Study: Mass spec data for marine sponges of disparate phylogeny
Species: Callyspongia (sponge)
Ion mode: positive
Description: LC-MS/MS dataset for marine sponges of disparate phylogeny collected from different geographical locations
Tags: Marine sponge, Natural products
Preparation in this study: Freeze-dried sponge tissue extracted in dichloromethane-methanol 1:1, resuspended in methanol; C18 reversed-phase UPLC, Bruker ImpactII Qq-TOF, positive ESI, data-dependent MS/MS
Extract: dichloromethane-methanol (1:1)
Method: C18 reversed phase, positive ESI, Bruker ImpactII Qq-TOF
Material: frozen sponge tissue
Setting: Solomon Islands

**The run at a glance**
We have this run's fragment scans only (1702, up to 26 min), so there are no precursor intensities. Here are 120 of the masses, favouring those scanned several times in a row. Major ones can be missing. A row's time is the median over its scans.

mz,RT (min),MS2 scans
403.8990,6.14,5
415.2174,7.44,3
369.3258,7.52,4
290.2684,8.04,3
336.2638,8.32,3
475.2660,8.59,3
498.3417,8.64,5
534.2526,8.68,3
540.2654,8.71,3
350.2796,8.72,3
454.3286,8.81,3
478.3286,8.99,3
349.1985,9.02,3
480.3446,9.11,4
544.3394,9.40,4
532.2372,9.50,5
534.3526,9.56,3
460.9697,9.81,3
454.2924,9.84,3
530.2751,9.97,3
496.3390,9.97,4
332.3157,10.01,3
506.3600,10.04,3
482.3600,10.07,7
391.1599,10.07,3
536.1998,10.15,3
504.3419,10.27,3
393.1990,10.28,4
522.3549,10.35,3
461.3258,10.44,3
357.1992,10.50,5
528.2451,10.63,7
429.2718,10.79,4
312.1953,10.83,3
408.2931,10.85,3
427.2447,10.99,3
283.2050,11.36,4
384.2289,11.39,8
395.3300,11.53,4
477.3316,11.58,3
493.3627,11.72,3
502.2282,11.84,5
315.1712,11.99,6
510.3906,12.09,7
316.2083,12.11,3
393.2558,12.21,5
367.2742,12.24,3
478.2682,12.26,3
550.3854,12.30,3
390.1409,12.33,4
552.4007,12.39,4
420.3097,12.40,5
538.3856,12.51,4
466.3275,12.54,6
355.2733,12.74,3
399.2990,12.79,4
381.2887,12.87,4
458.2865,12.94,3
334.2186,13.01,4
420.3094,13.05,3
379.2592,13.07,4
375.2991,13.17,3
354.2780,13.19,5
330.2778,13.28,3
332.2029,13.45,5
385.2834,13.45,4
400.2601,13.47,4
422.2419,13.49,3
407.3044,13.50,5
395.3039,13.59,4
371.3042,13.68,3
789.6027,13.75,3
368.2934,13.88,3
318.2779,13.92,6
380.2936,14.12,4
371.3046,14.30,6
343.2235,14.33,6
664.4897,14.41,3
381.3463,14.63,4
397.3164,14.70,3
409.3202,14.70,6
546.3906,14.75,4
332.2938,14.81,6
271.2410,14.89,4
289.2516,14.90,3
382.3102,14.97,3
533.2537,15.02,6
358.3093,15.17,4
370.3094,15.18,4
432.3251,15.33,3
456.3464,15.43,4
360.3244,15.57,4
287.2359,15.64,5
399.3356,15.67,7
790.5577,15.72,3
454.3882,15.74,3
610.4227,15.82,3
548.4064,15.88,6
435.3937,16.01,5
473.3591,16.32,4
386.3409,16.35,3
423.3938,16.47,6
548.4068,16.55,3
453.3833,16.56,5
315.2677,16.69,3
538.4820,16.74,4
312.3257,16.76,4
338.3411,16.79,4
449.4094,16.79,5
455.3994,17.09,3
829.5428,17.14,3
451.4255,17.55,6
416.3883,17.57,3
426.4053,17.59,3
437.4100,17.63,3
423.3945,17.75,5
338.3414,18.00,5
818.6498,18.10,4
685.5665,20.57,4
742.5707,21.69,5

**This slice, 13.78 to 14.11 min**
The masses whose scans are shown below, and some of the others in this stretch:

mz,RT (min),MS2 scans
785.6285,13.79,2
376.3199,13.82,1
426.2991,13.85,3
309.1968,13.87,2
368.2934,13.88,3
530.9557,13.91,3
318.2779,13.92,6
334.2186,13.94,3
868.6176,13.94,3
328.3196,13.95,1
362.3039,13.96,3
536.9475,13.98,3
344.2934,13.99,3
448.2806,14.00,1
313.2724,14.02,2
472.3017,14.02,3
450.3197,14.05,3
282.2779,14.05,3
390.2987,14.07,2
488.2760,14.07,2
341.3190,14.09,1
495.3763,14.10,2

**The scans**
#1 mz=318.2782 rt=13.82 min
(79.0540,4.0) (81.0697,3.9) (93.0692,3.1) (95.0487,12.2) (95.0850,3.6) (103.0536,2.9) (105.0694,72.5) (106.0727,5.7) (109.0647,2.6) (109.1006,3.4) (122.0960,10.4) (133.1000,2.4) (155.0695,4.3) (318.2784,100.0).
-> Ion formula C21H36NO+; adduct and structure open. (p = 1.00). Class: Fatty Acyls.
Annotated peaks:
  318.2784 C21H36NO+ (precursor)
  122.0960 C8H12N+
  109.1006 C8H13+
  105.0694 C8H9+
  103.0536 C8H7+
  95.0850 C7H11+
  95.0487 C6H7O+
  93.0692 C7H9+
  81.0697 C6H9+
  79.0540 C6H7+

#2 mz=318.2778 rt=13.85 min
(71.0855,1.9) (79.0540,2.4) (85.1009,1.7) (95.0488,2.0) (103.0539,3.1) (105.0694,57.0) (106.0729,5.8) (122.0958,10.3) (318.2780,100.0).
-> Ion formula C21H36NO+; adduct and structure open. (p = 1.00). Class: Fatty Acyls.
Annotated peaks:
  318.2780 C21H36NO+ (precursor)
  122.0958 C8H12N+
  105.0694 C8H9+
  103.0539 C8H7+
  79.0540 C6H7+

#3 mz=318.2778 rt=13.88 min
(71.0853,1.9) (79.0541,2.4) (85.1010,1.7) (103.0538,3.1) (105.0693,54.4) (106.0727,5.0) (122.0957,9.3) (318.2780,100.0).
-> Ion formula C21H36NO+; adduct and structure open. (p = 1.00). Class: Fatty Acyls.
Annotated peaks:
  318.2780 C21H36NO+ (precursor)
  122.0957 C8H12N+
  105.0693 C8H9+
  103.0538 C8H7+
  79.0541 C6H7+

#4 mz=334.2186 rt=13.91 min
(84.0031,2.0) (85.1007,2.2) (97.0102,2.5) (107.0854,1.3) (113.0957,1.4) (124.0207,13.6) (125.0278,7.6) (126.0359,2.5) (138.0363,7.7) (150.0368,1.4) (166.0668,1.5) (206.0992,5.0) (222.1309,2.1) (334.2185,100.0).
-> Tentative composition C20H32NOS+. (p = 0.68).
Annotated peaks:
  334.2185 C20H32NOS+ (precursor)
  222.1309 C13H20NS+
  206.0992 C12H16NS+
  150.0368 C8H8NS+
  138.0363 C7H8NS+
  124.0207 C6H6NS+
  113.0957 C7H13O+
  107.0854 C8H11+
  97.0102 C5H5S+
  85.1007 C6H13+

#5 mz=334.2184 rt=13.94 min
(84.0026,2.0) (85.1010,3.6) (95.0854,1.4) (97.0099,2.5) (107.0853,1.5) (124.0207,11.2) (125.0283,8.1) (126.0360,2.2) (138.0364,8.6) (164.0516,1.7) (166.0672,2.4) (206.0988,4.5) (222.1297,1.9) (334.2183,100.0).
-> Tentative composition C20H32NOS+. (p = 0.68).
Annotated peaks:
  334.2183 C20H32NOS+ (precursor)
  222.1297 C13H20NS+
  206.0988 C12H16NS+
  166.0672 C9H12NS+
  164.0516 C9H10NS+
  138.0364 C7H8NS+
  126.0360 C6H8NS+
  125.0283 C6H7NS+•
  124.0207 C6H6NS+
  107.0853 C8H11+
  97.0099 C5H5S+
  95.0854 C7H11+
  85.1010 C6H13+

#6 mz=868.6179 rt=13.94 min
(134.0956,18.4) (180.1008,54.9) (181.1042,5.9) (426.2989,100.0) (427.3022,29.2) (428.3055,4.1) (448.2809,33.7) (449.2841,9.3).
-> C54H82N3O6+; most likely C27H39NO3 as [2M+NH4]+. No structure assigned. Another ion of the same compound would help confirm this. (p = 0.83).
Annotated peaks:
  448.2809 C24H38N3O5+
  426.2989 C27H40NO3+
  180.1008 C10H14NO2+
  134.0956 C9H12N+

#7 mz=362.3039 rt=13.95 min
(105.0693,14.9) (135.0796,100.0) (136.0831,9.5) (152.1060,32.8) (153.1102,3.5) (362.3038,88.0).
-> Ion formula C23H40NO2+; adduct and structure open. (p = 1.00). Class: Phenol ethers.
Annotated peaks:
  362.3038 C23H40NO2+ (precursor)
  152.1060 C9H14NO+
  135.0796 C9H11O+
  105.0693 C8H9+

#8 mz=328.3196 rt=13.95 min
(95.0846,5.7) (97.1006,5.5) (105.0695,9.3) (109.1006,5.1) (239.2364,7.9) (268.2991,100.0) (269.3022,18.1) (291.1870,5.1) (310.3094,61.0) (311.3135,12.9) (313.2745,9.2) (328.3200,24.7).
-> C20H42NO2+; most likely C20H41NO2 as [M+H]+. No structure assigned. (p = 0.82).
Structure candidates for C20H41NO2 [M+H]+, most likely first:
  N-[(2S,3R)-3-hydroxyoctadecan-2-yl]acetamide, CCCCCCCCCCCCCCCC(O)C(C)NC(C)=O (10%)
  N-(18-hydroxyoctadecyl)acetamide, CC(=O)NCCCCCCCCCCCCCCCCCCO (7%)
  NAE 18:0, CCCCCCCCCCCCCCCCCC(=O)NCCO (4%)
  not listed (79%)
Annotated peaks:
  328.3200 C20H42NO2+ (precursor)
  310.3094 C20H40NO+
  268.2991 C18H38N+
  239.2364 C16H31O+
  109.1006 C8H13+
  105.0695 C8H9+
  97.1006 C7H13+
  95.0846 C7H11+

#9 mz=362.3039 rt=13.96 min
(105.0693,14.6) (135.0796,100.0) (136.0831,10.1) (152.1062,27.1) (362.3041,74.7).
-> Ion formula C23H40NO2+; adduct and structure open. (p = 1.00). Class: Phenol ethers.
Annotated peaks:
  362.3041 C23H40NO2+ (precursor)
  152.1062 C9H14NO+
  135.0796 C9H11O+
  105.0693 C8H9+

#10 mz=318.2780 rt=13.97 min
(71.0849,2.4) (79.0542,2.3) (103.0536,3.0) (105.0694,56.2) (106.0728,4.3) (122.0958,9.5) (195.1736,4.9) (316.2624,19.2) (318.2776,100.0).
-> Ion formula C21H36NO+; adduct and structure open. (p = 1.00). Class: Fatty Acyls.
Annotated peaks:
  318.2776 C21H36NO+ (precursor)
  195.1736 C13H23O+
  122.0958 C8H12N+
  105.0694 C8H9+
  103.0536 C8H7+
  79.0542 C6H7+
  71.0849 C5H11+

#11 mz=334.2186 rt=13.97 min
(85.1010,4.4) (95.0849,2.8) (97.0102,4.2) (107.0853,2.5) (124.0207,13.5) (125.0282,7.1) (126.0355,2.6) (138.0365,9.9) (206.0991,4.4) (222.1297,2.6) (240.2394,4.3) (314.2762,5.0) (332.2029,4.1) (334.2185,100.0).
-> Tentative composition C20H32NOS+. (p = 0.68).
Annotated peaks:
  334.2185 C20H32NOS+ (precursor)
  222.1297 C13H20NS+
  206.0991 C12H16NS+
  138.0365 C7H8NS+
  125.0282 C6H7NS+•
  124.0207 C6H6NS+
  107.0853 C8H11+
  97.0102 C5H5S+
  95.0849 C7H11+
  85.1010 C6H13+

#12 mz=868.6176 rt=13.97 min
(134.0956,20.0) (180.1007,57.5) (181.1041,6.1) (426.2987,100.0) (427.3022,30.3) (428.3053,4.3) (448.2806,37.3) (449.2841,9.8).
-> C54H82N3O6+; most likely C27H39NO3 as [2M+NH4]+. No structure assigned. Another ion of the same compound would help confirm this. (p = 0.75).
Annotated peaks:
  448.2806 C24H38N3O5+
  426.2987 C27H40NO3+
  180.1007 C10H14NO2+
  134.0956 C9H12N+

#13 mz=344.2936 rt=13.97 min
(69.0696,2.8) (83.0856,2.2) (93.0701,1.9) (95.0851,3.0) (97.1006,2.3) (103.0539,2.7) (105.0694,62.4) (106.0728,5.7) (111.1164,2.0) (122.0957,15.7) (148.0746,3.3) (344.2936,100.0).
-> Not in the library, but it fragments like FA 16:2 amide of phenethylamine offset by -12.0000 = -C. Ion C23H38NO+, neutral C23H37NO. The link is tentative.
Annotated peaks:
  344.2936 C23H38NO+ (precursor)
  148.0746 C9H10NO+
  122.0957 C8H12N+
  111.1164 C8H15+
  105.0694 C8H9+
  103.0539 C8H7+
  97.1006 C7H13+
  95.0851 C7H11+
  93.0701 C7H9+
  83.0856 C6H11+
  69.0696 C5H9+

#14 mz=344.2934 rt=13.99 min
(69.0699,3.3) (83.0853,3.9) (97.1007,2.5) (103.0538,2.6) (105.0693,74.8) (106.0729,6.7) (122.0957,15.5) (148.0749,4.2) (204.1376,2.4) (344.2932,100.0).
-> Level 3: related to the [M+H-H2O]+ ion of 3-hydroxytetradecanoyl phenethylamine, CCCCCCCCCCCC(O)CC(=O)NCCc1ccccc1, with +CH2 (+14.0157 Da). That gives C23H38NO+. Likely change: one more CH2 (methylated form or homolog). Treat the relationship as a lead only.
Annotated peaks:
  344.2932 C23H38NO+ (precursor)
  204.1376 C13H18NO+
  148.0749 C9H10NO+
  122.0957 C8H12N+
  105.0693 C8H9+
  103.0538 C8H7+
  97.1007 C7H13+
  83.0853 C6H11+
  69.0699 C5H9+

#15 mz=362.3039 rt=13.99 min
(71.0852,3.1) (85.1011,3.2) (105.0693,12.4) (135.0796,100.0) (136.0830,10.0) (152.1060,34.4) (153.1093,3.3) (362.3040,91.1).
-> Level 3: related to the [M+H]+ ion of phenylethylamide 331, CCCCCCCCCCCCCC(=O)NCCc1ccccc1, with +CH2O (+30.0106 Da). Likely C23H39NO2, observed as [M+H]+.
Annotated peaks:
  362.3040 C23H40NO2+ (precursor)
  152.1060 C9H14NO+
  135.0796 C9H11O+
  105.0693 C8H9+

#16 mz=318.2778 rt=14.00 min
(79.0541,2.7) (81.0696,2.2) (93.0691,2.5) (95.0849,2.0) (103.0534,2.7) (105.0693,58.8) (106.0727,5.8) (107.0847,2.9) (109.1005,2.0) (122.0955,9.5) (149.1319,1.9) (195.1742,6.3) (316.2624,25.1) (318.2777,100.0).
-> Ion formula C21H36NO+; adduct and structure open. (p = 1.00). Class: Fatty Acyls.
Annotated peaks:
  318.2777 C21H36NO+ (precursor)
  195.1742 C13H23O+
  122.0955 C8H12N+
  107.0847 C8H11+
  105.0693 C8H9+
  103.0534 C8H7+
  93.0691 C7H9+
  79.0541 C6H7+

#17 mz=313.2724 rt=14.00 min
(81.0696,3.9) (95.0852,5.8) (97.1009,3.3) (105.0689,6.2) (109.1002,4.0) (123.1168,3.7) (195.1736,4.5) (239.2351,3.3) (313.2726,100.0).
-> Ion formula C19H37O3+; adduct and structure open. (p = 1.00).
Annotated peaks:
  313.2726 C19H37O3+ (precursor)
  239.2351 C16H31O+
  195.1736 C13H23O+
  123.1168 C9H15+
  109.1002 C8H13+
  105.0689 C8H9+
  97.1009 C7H13+
  95.0852 C7H11+
  81.0696 C6H9+

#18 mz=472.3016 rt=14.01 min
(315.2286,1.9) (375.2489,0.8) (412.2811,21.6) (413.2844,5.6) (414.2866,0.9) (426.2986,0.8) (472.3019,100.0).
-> C26H43NNaO5+; most likely C26H43NO5 as [M+Na]+. No structure assigned. (p = 0.98).
Annotated peaks:
  472.3019 C26H43NNaO5+ (precursor)
  412.2811 C24H39NNaO3+
  315.2286 C19H32NaO2+

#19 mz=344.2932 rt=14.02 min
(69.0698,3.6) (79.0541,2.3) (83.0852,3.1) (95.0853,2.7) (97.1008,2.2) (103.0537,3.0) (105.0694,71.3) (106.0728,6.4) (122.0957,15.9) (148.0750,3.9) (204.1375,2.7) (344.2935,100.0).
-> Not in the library, but it fragments like FA 18:1 amide of phenethylamine offset by -42.0470 = -C3H6. Likely C23H37NO, observed as [M+H]+. Likely change: C3H6 fewer (shorter chain). The formula is firmer than the structure.
Annotated peaks:
  344.2935 C23H38NO+ (precursor)
  204.1375 C13H18NO+
  148.0750 C9H10NO+
  122.0957 C8H12N+
  105.0694 C8H9+
  103.0537 C8H7+
  97.1008 C7H13+
  95.0853 C7H11+
  83.0852 C6H11+
  79.0541 C6H7+
  69.0698 C5H9+

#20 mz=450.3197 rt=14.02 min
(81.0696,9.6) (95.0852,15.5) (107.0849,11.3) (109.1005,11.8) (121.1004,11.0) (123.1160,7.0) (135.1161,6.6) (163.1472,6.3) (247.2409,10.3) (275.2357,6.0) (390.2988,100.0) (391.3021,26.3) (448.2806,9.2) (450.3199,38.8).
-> Elutes with scan 18, and the two masses fit one molecule, C26H43NO5, as [M+Na]+ there and [M+H]+ here. The ion is then C26H44NO5+.
Annotated peaks:
  450.3199 C26H44NO5+ (precursor)
  390.2988 C24H40NO3+
  275.2357 C19H31O+
  247.2409 C18H31+
  163.1472 C12H19+
  135.1161 C10H15+
  123.1160 C9H15+
  121.1004 C9H13+
  109.1005 C8H13+
  107.0849 C8H11+
  95.0852 C7H11+
  81.0696 C6H9+

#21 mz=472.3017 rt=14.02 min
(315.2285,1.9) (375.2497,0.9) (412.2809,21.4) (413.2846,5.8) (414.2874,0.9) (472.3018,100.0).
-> C26H43NNaO5+; most likely C26H43NO5 as [M+Na]+. No structure assigned. (p = 0.98).
Annotated peaks:
  472.3018 C26H43NNaO5+ (precursor)
  412.2809 C24H39NNaO3+
  375.2497 C21H36NaO4+
  315.2285 C19H32NaO2+

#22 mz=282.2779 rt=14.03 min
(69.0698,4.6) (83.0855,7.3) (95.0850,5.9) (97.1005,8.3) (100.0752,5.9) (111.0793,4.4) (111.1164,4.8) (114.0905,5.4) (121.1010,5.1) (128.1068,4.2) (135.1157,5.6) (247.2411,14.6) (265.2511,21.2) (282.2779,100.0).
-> Ion formula C18H36NO+; adduct and structure open. (p = 1.00). Class: Fatty Acyls. May be an in-source fragment.
Annotated peaks:
  282.2779 C18H36NO+ (precursor)
  265.2511 C18H33O+
  247.2411 C18H31+
  135.1157 C10H15+
  128.1068 C7H14NO+
  121.1010 C9H13+
  114.0905 C6H12NO+
  111.1164 C8H15+
  111.0793 C7H11O+
  100.0752 C5H10NO+
  97.1005 C7H13+
  95.0850 C7H11+
  83.0855 C6H11+
  69.0698 C5H9+

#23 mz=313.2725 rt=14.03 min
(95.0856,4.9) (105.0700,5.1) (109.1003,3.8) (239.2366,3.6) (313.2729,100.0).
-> Ion formula C19H37O3+; adduct and structure open. (p = 1.00).
Annotated peaks:
  313.2729 C19H37O3+ (precursor)
  239.2366 C16H31O+
  109.1003 C8H13+
  105.0700 C8H9+
  95.0856 C7H11+

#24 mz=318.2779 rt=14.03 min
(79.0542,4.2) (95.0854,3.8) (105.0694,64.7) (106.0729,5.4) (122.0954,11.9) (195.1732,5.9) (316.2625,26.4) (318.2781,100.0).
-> Ion formula C21H36NO+; adduct and structure open. (p = 1.00). Class: Fatty Acyls.
Annotated peaks:
  318.2781 C21H36NO+ (precursor)
  195.1732 C13H23O+
  122.0954 C8H12N+
  105.0694 C8H9+
  95.0854 C7H11+
  79.0542 C6H7+

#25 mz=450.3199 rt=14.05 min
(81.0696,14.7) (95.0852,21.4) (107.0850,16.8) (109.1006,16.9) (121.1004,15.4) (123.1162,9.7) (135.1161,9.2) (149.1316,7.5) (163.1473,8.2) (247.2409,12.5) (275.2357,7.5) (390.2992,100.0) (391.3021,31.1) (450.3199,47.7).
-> Comes out with scan 18, and together they fit one molecule, C26H43NO5, as [M+Na]+ there and [M+H]+ here. So this ion is probably C26H44NO5+.
Annotated peaks:
  450.3199 C26H44NO5+ (precursor)
  390.2992 C24H40NO3+
  275.2357 C19H31O+
  247.2409 C18H31+
  163.1473 C12H19+
  149.1316 C11H17+
  135.1161 C10H15+
  123.1162 C9H15+
  121.1004 C9H13+
  109.1006 C8H13+
  107.0850 C8H11+
  95.0852 C7H11+
  81.0696 C6H9+

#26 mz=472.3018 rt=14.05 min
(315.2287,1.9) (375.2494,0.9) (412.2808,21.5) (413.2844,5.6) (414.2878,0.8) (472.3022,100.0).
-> C26H43NNaO5+; most likely C26H43NO5 as [M+Na]+. No structure assigned. (p = 0.98).
Annotated peaks:
  472.3022 C26H43NNaO5+ (precursor)
  412.2808 C24H39NNaO3+
  375.2494 C21H36NaO4+
  315.2287 C19H32NaO2+

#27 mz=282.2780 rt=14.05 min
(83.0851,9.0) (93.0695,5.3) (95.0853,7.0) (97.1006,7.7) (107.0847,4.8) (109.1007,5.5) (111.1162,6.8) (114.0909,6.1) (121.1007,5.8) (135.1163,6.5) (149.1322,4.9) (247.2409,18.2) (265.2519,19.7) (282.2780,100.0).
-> Ion formula C18H36NO+; adduct and structure open. (p = 1.00). Class: Fatty Acyls. May be an in-source fragment.
Annotated peaks:
  282.2780 C18H36NO+ (precursor)
  265.2519 C18H33O+
  247.2409 C18H31+
  149.1322 C11H17+
  135.1163 C10H15+
  121.1007 C9H13+
  114.0909 C6H12NO+
  111.1162 C8H15+
  109.1007 C8H13+
  107.0847 C8H11+
  97.1006 C7H13+
  95.0853 C7H11+
  93.0695 C7H9+
  83.0851 C6H11+

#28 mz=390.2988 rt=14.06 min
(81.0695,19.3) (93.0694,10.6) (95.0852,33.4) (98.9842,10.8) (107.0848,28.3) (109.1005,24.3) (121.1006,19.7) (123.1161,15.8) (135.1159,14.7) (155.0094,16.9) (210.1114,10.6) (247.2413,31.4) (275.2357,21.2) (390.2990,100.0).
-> Ion formula C24H40NO3+; adduct and structure open. (p = 0.96).
Annotated peaks:
  390.2990 C24H40NO3+ (precursor)
  275.2357 C19H31O+
  247.2413 C18H31+
  210.1114 C11H16NO3+
  135.1159 C10H15+
  123.1161 C9H15+
  121.1006 C9H13+
  109.1005 C8H13+
  107.0848 C8H11+
  95.0852 C7H11+
  93.0694 C7H9+
  81.0695 C6H9+

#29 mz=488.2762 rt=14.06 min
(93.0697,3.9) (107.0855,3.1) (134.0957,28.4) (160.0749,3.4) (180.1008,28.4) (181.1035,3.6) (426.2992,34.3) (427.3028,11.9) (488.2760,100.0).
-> Appears at about the same time as scan 18, and the two masses fit one molecule, C26H43NO5, as [M+Na]+ there and [M+K]+ here. The ion is then C26H43KNO5+.
Annotated peaks:
  488.2760 C26H43KNO5+ (precursor)
  180.1008 C10H14NO2+
  160.0749 C10H10NO+
  134.0957 C9H12N+
  107.0855 C8H11+
  93.0697 C7H9+

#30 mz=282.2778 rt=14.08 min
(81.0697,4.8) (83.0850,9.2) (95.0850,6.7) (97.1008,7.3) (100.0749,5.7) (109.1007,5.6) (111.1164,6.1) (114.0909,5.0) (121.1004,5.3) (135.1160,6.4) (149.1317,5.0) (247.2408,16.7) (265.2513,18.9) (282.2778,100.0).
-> Ion formula C18H36NO+; adduct and structure open. (p = 1.00). Class: Fatty Acyls. May be an in-source fragment.
Annotated peaks:
  282.2778 C18H36NO+ (precursor)
  265.2513 C18H33O+
  247.2408 C18H31+
  149.1317 C11H17+
  135.1160 C10H15+
  121.1004 C9H13+
  114.0909 C6H12NO+
  111.1164 C8H15+
  109.1007 C8H13+
  100.0749 C5H10NO+
  97.1008 C7H13+
  95.0850 C7H11+
  83.0850 C6H11+
  81.0697 C6H9+

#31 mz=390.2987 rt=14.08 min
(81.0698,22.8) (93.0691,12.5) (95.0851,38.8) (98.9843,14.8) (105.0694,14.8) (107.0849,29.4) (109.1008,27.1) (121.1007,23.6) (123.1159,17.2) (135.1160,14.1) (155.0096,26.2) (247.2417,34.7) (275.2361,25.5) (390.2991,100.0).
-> Ion formula C24H40NO3+; adduct and structure open. (p = 0.96).
Annotated peaks:
  275.2361 C19H31O+
  247.2417 C18H31+
  135.1160 C10H15+
  123.1159 C9H15+
  121.1007 C9H13+
  109.1008 C8H13+
  107.0849 C8H11+
  105.0694 C8H9+
  95.0851 C7H11+
  93.0691 C7H9+
  81.0698 C6H9+

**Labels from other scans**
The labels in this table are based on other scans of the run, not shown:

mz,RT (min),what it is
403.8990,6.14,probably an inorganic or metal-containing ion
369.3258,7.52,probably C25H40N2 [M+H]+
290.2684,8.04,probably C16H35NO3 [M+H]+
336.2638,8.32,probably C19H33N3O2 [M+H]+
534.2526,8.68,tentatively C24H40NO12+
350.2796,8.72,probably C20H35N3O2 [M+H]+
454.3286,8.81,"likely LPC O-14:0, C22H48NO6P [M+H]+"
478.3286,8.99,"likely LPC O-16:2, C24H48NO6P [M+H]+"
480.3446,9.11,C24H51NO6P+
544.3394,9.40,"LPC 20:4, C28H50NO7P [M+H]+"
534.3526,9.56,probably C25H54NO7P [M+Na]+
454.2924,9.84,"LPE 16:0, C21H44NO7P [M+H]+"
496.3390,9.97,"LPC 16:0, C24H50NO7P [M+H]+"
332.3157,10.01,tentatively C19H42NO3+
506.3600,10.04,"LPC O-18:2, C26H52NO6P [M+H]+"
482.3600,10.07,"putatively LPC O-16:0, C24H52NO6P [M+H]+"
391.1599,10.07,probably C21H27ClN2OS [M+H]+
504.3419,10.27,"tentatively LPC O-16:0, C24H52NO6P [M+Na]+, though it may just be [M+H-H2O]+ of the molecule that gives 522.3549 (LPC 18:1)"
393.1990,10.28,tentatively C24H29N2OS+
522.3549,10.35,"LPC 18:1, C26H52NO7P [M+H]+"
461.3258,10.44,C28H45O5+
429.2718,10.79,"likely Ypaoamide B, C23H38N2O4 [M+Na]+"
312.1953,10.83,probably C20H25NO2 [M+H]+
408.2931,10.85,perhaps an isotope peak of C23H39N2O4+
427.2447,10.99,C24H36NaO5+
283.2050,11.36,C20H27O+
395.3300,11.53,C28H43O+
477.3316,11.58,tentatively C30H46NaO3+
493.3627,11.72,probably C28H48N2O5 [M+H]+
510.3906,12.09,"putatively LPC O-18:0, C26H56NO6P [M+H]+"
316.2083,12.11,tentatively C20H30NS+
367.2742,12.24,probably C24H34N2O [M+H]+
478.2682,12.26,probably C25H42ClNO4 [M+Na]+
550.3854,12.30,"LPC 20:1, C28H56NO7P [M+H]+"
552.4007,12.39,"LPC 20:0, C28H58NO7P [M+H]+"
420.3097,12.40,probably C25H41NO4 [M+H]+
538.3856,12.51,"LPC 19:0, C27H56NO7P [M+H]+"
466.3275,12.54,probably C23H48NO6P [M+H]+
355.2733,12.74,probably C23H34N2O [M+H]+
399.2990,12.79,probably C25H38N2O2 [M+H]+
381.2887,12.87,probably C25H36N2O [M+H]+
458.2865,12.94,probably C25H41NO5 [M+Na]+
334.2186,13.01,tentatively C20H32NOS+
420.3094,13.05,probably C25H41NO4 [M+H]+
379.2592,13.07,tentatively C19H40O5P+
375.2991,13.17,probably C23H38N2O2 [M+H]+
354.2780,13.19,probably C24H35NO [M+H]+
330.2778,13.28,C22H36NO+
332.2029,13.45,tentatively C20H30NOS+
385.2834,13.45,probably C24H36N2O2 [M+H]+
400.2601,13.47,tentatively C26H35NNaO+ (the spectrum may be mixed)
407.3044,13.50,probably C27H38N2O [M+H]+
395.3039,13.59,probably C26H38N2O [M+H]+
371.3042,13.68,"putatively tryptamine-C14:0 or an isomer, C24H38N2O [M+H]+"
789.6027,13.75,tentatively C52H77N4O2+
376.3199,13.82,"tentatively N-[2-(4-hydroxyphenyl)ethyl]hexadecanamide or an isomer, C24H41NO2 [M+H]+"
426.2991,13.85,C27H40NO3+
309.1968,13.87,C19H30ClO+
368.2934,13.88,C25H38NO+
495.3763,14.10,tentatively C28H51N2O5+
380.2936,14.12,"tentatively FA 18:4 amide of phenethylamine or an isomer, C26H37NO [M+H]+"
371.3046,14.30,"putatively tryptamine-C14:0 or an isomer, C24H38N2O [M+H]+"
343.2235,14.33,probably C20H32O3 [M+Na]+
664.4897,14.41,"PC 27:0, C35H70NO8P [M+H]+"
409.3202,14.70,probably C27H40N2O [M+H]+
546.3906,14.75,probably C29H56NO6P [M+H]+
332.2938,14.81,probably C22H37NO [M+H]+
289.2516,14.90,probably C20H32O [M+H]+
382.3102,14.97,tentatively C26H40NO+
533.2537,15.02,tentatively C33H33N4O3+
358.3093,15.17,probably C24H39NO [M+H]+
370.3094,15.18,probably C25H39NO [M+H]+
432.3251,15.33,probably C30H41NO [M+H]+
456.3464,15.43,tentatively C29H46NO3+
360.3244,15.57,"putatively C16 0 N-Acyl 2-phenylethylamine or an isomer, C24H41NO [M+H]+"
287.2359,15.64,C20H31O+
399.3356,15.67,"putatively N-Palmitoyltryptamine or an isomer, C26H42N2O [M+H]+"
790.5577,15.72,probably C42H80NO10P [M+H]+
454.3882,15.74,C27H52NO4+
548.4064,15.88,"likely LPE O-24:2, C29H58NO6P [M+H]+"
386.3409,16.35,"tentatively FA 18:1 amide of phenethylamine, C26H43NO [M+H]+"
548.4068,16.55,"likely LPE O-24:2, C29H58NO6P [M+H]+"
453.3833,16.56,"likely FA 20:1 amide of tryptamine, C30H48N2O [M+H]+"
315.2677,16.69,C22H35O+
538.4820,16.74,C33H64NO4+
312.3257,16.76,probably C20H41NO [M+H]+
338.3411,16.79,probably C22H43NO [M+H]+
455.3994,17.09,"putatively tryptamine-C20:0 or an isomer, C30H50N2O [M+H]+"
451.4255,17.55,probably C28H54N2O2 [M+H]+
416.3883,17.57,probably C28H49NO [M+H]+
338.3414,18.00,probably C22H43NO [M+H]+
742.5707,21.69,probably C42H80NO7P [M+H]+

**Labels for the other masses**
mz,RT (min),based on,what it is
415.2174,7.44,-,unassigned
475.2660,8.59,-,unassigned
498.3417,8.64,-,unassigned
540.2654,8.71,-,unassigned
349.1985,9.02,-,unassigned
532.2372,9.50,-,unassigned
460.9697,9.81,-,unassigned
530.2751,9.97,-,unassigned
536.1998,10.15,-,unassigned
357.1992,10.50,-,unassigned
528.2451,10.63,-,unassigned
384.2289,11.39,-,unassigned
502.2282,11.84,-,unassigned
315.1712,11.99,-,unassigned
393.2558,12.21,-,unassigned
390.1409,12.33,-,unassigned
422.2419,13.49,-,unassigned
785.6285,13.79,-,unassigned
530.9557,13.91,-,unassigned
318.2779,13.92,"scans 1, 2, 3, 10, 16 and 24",C21H36NO+
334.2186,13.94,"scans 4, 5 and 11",tentatively C20H32NOS+
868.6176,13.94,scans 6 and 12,probably C27H39NO3 [2M+NH4]+
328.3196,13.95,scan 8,probably C20H41NO2 [M+H]+
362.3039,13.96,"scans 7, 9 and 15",probably C23H39NO2 [M+H]+
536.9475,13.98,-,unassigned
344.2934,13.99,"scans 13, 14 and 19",probably C23H37NO [M+H]+
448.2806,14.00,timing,probably [M+Na]+ of the molecule that gives 868.6176 (C27H39NO3)
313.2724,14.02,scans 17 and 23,C19H37O3+
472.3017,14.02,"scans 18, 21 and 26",probably C26H43NO5 [M+Na]+
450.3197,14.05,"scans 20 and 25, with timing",probably [M+H]+ of the molecule that gives 472.3017 (C26H43NO5)
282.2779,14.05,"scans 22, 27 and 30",C18H36NO+
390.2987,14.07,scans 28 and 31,C24H40NO3+
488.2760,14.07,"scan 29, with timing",probably [M+K]+ of the molecule that gives 472.3017 (C26H43NO5)
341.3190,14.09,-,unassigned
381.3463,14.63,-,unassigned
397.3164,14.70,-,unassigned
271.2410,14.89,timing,probably [M+H-H2O]+ of the molecule that gives 289.2516 (C20H32O)
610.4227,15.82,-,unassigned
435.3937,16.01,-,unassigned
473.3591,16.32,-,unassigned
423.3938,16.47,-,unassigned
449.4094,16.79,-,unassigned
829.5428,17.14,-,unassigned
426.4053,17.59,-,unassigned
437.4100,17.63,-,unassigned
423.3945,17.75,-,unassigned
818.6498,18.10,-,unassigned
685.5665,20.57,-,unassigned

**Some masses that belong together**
- At 13.94 min, 2 masses probably come from one molecule, C27H39NO3: 868.6176 [2M+NH4]+ and 448.2806 [M+Na]+.
- At 14.02 min, 3 masses probably come from one molecule, C26H43NO5: 472.3017 [M+Na]+, 450.3197 [M+H]+ and 488.2760 [M+K]+.
- At 14.90 min, 2 masses probably come from one molecule, C20H32O: 289.2516 [M+H]+ and 271.2410 [M+H-H2O]+.